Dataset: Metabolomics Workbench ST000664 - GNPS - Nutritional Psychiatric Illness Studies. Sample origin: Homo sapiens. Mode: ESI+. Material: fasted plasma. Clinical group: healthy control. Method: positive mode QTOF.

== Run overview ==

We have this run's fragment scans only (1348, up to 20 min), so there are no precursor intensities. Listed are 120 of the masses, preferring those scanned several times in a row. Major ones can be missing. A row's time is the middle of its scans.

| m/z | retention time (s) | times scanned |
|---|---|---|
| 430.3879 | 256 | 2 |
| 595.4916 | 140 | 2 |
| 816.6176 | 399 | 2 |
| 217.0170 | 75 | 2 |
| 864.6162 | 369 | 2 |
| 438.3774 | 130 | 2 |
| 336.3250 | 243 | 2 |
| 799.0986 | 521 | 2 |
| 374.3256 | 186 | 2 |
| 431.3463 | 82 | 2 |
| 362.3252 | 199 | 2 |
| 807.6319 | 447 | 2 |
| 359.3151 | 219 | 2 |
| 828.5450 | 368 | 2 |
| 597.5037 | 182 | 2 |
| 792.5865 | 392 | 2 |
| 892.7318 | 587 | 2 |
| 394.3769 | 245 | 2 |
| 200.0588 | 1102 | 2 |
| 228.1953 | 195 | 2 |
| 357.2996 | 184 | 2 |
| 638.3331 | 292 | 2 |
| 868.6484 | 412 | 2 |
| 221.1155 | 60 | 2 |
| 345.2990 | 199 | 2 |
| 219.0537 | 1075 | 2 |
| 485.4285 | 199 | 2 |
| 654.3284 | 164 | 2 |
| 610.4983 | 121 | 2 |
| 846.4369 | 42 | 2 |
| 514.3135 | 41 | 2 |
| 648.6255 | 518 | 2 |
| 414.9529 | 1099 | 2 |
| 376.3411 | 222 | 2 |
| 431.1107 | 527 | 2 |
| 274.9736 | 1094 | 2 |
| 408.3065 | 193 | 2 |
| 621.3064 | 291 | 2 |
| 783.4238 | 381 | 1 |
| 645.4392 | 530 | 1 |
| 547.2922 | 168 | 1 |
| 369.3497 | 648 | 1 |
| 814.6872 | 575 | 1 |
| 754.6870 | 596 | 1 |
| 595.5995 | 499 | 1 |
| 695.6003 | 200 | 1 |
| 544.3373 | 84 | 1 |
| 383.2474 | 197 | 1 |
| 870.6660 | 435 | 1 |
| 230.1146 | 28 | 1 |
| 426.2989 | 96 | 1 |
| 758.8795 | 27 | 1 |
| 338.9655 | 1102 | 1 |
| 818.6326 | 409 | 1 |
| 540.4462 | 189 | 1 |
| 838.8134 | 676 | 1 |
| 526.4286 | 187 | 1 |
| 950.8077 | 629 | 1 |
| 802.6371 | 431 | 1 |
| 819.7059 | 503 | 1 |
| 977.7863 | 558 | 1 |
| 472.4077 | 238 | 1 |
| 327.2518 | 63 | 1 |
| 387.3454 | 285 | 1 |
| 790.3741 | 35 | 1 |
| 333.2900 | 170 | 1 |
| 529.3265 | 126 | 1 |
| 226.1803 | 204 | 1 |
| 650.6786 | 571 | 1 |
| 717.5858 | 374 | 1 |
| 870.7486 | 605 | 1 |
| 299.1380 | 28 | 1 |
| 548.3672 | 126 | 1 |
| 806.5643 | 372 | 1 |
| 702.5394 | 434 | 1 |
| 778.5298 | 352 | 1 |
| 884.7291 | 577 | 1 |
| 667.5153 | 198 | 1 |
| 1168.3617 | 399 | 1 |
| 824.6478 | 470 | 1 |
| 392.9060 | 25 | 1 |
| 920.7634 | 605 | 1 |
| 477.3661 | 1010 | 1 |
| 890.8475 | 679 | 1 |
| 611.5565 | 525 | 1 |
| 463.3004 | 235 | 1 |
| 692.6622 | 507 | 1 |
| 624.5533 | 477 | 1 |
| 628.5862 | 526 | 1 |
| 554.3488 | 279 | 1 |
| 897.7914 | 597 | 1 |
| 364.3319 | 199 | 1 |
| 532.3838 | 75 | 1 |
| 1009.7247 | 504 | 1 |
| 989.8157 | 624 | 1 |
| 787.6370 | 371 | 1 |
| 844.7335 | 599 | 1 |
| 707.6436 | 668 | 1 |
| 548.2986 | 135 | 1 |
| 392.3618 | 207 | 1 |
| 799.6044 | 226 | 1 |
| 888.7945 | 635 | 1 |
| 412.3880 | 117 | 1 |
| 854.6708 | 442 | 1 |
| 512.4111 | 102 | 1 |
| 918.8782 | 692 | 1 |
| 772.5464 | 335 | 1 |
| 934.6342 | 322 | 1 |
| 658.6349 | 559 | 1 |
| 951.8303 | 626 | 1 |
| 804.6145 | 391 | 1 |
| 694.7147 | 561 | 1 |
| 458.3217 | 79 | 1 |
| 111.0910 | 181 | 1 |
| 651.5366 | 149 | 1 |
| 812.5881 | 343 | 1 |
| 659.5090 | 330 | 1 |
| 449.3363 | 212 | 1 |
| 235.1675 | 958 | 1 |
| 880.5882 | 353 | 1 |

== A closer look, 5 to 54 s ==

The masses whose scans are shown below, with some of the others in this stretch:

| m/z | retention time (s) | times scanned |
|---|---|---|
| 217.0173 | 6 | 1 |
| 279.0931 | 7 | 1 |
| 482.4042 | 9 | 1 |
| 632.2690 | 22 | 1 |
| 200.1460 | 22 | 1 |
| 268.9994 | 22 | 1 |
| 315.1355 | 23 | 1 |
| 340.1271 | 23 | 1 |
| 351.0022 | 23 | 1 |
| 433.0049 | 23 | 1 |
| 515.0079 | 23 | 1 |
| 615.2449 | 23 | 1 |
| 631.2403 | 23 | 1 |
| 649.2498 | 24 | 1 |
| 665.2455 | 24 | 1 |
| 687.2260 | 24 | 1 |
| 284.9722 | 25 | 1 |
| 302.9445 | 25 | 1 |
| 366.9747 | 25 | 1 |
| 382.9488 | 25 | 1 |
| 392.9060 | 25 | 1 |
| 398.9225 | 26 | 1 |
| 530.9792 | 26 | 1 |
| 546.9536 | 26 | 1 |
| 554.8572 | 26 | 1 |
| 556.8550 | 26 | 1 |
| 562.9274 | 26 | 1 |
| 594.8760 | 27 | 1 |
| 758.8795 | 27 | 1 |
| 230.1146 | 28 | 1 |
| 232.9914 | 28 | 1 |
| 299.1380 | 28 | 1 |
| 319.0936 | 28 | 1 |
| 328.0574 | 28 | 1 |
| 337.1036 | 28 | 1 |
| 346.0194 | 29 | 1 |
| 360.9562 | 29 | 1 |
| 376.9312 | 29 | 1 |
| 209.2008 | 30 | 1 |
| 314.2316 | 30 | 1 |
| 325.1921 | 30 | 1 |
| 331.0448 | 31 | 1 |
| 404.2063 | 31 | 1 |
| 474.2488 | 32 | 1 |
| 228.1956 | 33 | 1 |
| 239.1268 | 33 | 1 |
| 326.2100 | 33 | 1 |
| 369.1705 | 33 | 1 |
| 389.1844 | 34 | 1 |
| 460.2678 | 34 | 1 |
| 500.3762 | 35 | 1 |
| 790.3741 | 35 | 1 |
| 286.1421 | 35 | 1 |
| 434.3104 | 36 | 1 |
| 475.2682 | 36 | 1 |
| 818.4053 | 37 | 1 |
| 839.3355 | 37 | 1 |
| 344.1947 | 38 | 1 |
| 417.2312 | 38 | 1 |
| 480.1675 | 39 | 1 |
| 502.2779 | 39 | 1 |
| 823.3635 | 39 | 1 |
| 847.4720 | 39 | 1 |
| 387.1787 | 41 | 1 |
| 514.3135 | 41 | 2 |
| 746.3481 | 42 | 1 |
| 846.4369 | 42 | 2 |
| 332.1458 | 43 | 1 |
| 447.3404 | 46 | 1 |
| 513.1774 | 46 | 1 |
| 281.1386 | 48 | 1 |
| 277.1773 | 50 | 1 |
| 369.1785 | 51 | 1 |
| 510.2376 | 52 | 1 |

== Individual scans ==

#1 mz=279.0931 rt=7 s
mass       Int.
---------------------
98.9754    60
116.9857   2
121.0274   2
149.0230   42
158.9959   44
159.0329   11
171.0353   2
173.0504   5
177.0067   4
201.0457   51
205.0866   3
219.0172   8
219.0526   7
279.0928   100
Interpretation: Composition C18H16OP+; not identified further. Much of the strong signal is not assigned to this ion.

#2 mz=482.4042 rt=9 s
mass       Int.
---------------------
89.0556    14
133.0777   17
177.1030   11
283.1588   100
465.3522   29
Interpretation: Composition C25H56NO7+; not identified further. This scan alone may not settle the call. Much of the strong signal is not assigned to this ion.

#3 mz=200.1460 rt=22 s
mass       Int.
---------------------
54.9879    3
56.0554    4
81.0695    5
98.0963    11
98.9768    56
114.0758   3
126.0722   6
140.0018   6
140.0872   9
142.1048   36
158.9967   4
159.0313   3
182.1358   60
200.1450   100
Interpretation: Mass differences fit H2O to 182.1358. Small ions: 98.0963 C6H12N+, 81.0695 C6H9+. Formula: undetermined. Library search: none.

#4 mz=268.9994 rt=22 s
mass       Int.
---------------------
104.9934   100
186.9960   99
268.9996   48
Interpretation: Likely salt cluster ion: C6H9O6Na4+. Confidence 0.97.

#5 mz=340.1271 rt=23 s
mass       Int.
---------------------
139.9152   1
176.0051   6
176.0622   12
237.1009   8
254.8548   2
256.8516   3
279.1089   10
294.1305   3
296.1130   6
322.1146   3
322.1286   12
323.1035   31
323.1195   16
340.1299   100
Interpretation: Best ion formula, uncertain: C18H18N3O4+. Confidence 0.84.
Peak assignments: 176.0622 = C14H8+•; 237.1009 = C15H13N2O+ (loss of C3H5NO3); 323.1035 = C18H15N2O4+ (loss of NH3); 340.1299 = C18H18N3O4+ (precursor)

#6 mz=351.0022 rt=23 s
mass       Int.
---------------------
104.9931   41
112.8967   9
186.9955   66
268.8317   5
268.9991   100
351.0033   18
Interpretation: Likely salt cluster ion: C8H12O8Na5+. Confidence 0.88.

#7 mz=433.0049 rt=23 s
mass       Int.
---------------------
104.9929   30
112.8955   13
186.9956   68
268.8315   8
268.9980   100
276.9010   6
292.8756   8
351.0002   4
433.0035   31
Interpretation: Likely salt cluster ion: C10H15O10Na6+. Confidence 0.83.

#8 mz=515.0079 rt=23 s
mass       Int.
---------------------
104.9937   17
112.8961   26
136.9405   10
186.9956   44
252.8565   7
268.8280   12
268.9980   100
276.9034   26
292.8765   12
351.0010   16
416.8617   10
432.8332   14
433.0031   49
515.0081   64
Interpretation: Likely inorganic or metal-containing ion. Confidence 0.80.

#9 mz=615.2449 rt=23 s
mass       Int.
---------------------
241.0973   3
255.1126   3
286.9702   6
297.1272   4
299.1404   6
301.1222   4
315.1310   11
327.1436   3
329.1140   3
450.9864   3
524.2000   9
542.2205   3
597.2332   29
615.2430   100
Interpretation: Likely formula C33H34N4O8 ([M+H]+, ion C33H35N4O8+). This scan alone may not settle the call. Confidence 0.85.
Peak assignments: 241.0973 = C14H13N2O2+; 255.1126 = C15H15N2O2+; 297.1272 = C22H17O+; 299.1404 = C17H19N2O3+; 301.1222 = C21H17O2+; 315.1310 = C12H19N4O6+; 329.1140 = C17H17N2O5+; 524.2000 = C27H30N3O8+ (loss of C6H5N); 542.2205 = C32H32NO7+ (loss of CH3N3O); 597.2332 = C33H33N4O7+ (loss of H2O); 615.2430 = C33H35N4O8+ (precursor)

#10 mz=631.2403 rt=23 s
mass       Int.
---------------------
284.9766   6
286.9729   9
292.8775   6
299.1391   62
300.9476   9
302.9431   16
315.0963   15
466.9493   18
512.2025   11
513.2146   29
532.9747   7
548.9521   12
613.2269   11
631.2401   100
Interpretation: Best ion formula, uncertain: C33H35N4O9+. Confidence 0.65.
Peak assignments: 299.1391 = C17H19N2O3+; 512.2025 = C26H30N3O8+ (loss of C7H5NO); 613.2269 = C33H33N4O8+ (loss of H2O); 631.2401 = C33H35N4O9+ (precursor)

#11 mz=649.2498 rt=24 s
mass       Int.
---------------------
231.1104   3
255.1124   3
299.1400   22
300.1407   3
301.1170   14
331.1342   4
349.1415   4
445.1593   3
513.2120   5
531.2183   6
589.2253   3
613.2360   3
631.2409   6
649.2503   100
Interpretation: Likely formula C33H36N4O10 ([M+H]+, ion C33H37N4O10+). This scan alone may not settle the call. Confidence 0.73.
Peak assignments: 255.1124 = C15H15N2O2+; 299.1400 = C17H19N2O3+; 301.1170 = C16H17N2O4+; 531.2183 = C26H33N3O9+•; 631.2409 = C33H35N4O9+ (loss of H2O); 649.2503 = C33H37N4O10+ (precursor)

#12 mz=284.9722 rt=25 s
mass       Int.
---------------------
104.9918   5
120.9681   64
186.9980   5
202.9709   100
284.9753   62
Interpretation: Likely inorganic or metal-containing ion. Confidence 0.80.

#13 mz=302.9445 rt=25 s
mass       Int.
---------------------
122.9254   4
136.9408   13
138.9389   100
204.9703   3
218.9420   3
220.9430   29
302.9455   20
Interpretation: Likely inorganic or metal-containing ion. Confidence 0.80.

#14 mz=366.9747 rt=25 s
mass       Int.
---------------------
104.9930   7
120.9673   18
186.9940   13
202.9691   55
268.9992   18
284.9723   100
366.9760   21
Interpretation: Likely inorganic or metal-containing ion. Confidence 0.80.

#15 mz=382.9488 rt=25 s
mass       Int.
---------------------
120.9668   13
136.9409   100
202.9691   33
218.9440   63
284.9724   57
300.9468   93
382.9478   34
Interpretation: Likely inorganic or metal-containing ion. Confidence 0.80.

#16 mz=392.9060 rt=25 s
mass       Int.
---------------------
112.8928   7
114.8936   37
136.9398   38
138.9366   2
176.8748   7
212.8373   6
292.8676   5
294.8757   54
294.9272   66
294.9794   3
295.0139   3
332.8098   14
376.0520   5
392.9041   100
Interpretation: Likely inorganic or metal-containing ion. Confidence 0.80.

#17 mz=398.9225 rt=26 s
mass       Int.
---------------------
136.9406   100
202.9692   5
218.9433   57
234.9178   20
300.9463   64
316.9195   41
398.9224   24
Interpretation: Likely inorganic or metal-containing ion. Confidence 0.80.

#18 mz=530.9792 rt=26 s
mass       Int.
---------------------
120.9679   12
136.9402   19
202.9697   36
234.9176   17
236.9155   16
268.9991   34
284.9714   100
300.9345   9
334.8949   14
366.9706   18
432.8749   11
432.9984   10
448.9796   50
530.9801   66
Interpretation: Likely inorganic or metal-containing ion. Confidence 0.80.

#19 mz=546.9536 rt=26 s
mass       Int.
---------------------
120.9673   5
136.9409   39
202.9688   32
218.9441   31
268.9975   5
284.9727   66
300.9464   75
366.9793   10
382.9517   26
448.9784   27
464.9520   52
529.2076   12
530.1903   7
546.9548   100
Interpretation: Likely inorganic or metal-containing ion. Confidence 0.80.

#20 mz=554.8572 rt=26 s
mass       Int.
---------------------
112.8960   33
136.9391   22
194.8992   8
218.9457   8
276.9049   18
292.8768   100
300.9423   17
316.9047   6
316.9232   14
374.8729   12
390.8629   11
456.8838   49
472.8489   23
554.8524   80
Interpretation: Likely inorganic or metal-containing ion. Confidence 0.80.

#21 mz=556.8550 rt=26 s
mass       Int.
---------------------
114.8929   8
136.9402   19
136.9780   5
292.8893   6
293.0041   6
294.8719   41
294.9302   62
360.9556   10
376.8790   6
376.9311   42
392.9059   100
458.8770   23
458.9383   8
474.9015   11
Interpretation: Likely inorganic or metal-containing ion. Confidence 0.80.

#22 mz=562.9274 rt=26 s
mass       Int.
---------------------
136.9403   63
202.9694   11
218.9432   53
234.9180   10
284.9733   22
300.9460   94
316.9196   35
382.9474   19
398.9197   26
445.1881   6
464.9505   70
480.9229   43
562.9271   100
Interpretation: Likely inorganic or metal-containing ion. Confidence 0.80.

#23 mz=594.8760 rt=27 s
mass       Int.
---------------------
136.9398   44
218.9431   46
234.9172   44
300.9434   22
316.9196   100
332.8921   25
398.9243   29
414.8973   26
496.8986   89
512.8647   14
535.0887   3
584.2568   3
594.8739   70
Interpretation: Likely inorganic or metal-containing ion. Confidence 0.80.

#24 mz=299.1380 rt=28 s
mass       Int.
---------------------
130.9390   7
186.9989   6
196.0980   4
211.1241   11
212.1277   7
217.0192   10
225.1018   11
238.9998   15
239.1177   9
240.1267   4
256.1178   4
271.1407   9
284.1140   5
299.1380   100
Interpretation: Best ion formula, uncertain: C17H19N2O3+.

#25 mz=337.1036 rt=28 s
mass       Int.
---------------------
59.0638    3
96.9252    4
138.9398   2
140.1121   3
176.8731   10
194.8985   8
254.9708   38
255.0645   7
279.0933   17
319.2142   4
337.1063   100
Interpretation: Best ion formula, uncertain: C18H18NaO5+. This ion alone may not settle the call.

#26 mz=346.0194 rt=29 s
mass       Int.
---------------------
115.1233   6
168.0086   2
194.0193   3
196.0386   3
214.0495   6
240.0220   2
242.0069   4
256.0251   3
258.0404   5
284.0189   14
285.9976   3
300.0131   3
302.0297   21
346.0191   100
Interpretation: Likely metal adduct ion. Confidence 0.65.

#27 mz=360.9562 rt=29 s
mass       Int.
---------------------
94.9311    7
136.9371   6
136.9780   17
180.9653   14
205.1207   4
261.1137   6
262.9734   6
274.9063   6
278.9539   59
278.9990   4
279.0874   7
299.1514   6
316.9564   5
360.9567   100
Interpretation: Likely inorganic or metal-containing ion. This scan alone may not settle the call. Confidence 0.70.

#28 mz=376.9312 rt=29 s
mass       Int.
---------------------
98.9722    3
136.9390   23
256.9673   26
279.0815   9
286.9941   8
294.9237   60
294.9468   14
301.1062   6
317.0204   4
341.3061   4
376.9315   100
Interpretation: Likely inorganic or metal-containing ion. This scan alone may not settle the call. Confidence 0.61.

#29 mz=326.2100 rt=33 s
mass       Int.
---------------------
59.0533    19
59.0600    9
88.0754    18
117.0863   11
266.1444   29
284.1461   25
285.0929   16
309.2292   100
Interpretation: Small ions: 88.0754 C4H10NO+, 59.0600 C2H7N2+. Formula: undetermined. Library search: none.

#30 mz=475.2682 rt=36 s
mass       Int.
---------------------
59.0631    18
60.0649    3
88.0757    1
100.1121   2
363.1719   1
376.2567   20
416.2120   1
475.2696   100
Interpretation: Small ions: 100.1121 C6H14N+, 88.0757 C4H10NO+. Formula: undetermined. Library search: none.

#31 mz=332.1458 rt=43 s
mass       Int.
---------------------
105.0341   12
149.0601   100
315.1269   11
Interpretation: Likely Diethylene glycol dibenzoate, O=C(OCCOCCOC(=O)c1ccccc1)c1ccccc1 (C18H18O5, [M+NH4]+). Confidence 0.87. Class: Benzene and substituted derivatives.
Peak assignments: 105.0341 = C7H5O+ benzoyl; 149.0601 = C9H9O2+ (piece *CCOC(=O)c1ccccc1)
Candidates for C18H18O5 [M+NH4]+, with the chance of each: Diethylene glycol dibenzoate, O=C(OCCOCCOC(=O)c1ccccc1)c1ccccc1 0.87; not listed 0.13

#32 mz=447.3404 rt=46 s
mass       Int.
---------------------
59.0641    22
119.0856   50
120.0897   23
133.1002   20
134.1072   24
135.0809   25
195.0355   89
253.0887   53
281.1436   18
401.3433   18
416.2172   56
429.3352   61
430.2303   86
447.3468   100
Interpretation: Mass differences fit H2O to 429.3352. Small ions: 119.0856 C9H11+. Formula: undetermined. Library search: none.

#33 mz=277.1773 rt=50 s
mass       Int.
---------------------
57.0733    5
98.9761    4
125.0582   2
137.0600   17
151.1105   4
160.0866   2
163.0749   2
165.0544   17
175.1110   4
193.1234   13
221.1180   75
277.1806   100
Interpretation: Best ion formula, uncertain: C17H25O3+. Confidence 0.80.
Peak assignments: 137.0600 = C8H9O2+ (loss of C9H16O); 165.0544 = C9H9O3+ (loss of C8H16); 175.1110 = C12H15O+ (loss of C5H10O2); 193.1234 = C12H17O2+ (loss of C5H8O); 221.1180 = C13H17O3+ (loss of C4H8); 277.1806 = C17H25O3+ (precursor)

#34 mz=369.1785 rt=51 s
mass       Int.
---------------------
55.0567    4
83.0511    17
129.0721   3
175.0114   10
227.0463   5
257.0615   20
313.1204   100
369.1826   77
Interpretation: Best ion formula, uncertain: C21H25N2O4+. This scan alone may not settle the call. Confidence 0.71.
Peak assignments: 227.0463 = C12H7N2O3+ (loss of C9H18O); 313.1204 = C17H17N2O4+ (loss of C4H8); 369.1826 = C21H25N2O4+ (precursor)

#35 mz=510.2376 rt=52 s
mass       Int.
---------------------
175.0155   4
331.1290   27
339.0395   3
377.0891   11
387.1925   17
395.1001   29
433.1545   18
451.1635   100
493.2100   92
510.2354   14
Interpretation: Likely formula C22H38O8P2 ([M+NH4]+, ion C22H42NO8P2+). This scan alone may not settle the call. Confidence 0.71.
Peak assignments: 395.1001 = C15H25O8P2+ (loss of C7H17N); 433.1545 = C19H31O7P2+; 451.1635 = C19H33O8P2+ (loss of C3H9N); 493.2100 = C22H39O8P2+ (loss of NH3); 510.2354 = C22H42NO8P2+ (precursor)

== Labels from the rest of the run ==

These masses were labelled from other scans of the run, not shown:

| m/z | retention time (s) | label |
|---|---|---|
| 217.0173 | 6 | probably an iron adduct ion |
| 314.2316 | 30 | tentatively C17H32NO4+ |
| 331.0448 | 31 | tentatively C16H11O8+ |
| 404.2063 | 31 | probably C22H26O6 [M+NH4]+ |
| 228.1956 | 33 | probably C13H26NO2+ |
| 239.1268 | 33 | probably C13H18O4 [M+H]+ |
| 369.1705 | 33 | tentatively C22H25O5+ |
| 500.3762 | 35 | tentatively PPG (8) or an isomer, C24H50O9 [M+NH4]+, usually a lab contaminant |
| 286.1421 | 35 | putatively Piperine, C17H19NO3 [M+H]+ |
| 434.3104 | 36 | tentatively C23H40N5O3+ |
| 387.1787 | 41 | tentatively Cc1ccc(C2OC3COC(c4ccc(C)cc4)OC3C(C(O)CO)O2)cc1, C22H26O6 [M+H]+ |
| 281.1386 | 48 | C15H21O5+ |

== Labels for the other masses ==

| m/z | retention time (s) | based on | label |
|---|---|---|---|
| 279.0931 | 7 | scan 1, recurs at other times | probably C18H16OP+ (the spectrum may be mixed) (perhaps background, or a peak's tail) |
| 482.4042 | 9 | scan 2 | probably C25H56NO7+ (the spectrum may be mixed) |
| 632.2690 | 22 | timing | probably [M+NH4]+ of the molecule that gives 615.2449 (C33H34N4O8) |
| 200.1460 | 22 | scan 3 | unknown |
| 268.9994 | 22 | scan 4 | probably a salt cluster ion |
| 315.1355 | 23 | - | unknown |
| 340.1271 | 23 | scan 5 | tentatively C18H18N3O4+ |
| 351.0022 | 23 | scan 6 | probably a salt cluster ion |
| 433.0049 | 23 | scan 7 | probably a salt cluster ion |
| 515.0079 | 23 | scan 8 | probably an inorganic or metal-containing ion |
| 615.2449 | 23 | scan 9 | probably C33H34N4O8 [M+H]+ |
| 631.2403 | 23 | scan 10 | tentatively C33H35N4O9+ |
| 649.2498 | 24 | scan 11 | probably C33H36N4O10 [M+H]+ |
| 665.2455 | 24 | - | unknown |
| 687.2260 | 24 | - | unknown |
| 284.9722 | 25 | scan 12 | probably an inorganic or metal-containing ion |
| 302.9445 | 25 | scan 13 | probably an inorganic or metal-containing ion |
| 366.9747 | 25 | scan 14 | probably an inorganic or metal-containing ion |
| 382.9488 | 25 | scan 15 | probably an inorganic or metal-containing ion |
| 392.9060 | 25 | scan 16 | probably an inorganic or metal-containing ion |
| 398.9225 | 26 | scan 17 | probably an inorganic or metal-containing ion |
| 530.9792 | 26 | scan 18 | probably an inorganic or metal-containing ion |
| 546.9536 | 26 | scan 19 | probably an inorganic or metal-containing ion |
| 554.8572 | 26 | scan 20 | probably an inorganic or metal-containing ion |
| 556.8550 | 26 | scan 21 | probably an inorganic or metal-containing ion |
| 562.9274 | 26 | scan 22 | probably an inorganic or metal-containing ion |
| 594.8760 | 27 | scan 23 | probably an inorganic or metal-containing ion |
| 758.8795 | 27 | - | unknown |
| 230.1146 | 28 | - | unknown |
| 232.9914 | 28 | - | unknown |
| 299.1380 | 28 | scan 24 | tentatively C17H19N2O3+ |
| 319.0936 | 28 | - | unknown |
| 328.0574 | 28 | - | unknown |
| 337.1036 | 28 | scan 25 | tentatively C18H18NaO5+ |
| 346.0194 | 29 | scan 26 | probably a metal adduct ion |
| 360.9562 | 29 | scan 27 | probably an inorganic or metal-containing ion |
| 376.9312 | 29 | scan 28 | probably an inorganic or metal-containing ion |
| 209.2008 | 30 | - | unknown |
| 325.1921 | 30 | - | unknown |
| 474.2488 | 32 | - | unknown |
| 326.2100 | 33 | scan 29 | unknown |
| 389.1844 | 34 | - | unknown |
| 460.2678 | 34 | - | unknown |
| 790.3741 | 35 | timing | probably [2M+NH4]+ of the molecule that gives 404.2063 (C22H26O6) |
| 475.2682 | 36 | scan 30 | unknown |
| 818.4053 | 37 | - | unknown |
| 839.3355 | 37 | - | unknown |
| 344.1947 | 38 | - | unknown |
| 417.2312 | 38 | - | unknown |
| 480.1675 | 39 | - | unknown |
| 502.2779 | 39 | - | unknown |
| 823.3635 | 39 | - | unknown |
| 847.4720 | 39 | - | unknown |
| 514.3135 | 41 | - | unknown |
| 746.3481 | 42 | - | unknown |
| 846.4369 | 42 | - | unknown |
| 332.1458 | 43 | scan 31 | likely Diethylene glycol dibenzoate, C18H18O5 [M+NH4]+, usually a lab contaminant |
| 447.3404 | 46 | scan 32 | unknown |
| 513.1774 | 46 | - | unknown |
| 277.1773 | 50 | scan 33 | tentatively C17H25O3+ |
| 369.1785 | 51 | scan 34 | tentatively C21H25N2O4+ |
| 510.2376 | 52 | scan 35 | probably C22H38O8P2 [M+NH4]+ |

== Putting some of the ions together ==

- At 23 s, 2 masses probably come from one molecule, C33H34N4O8: 615.2449 [M+H]+ and 632.2690 [M+NH4]+.
- At 31 s, 2 masses probably come from one molecule, C22H26O6: 404.2063 [M+NH4]+ and 790.3741 [2M+NH4]+.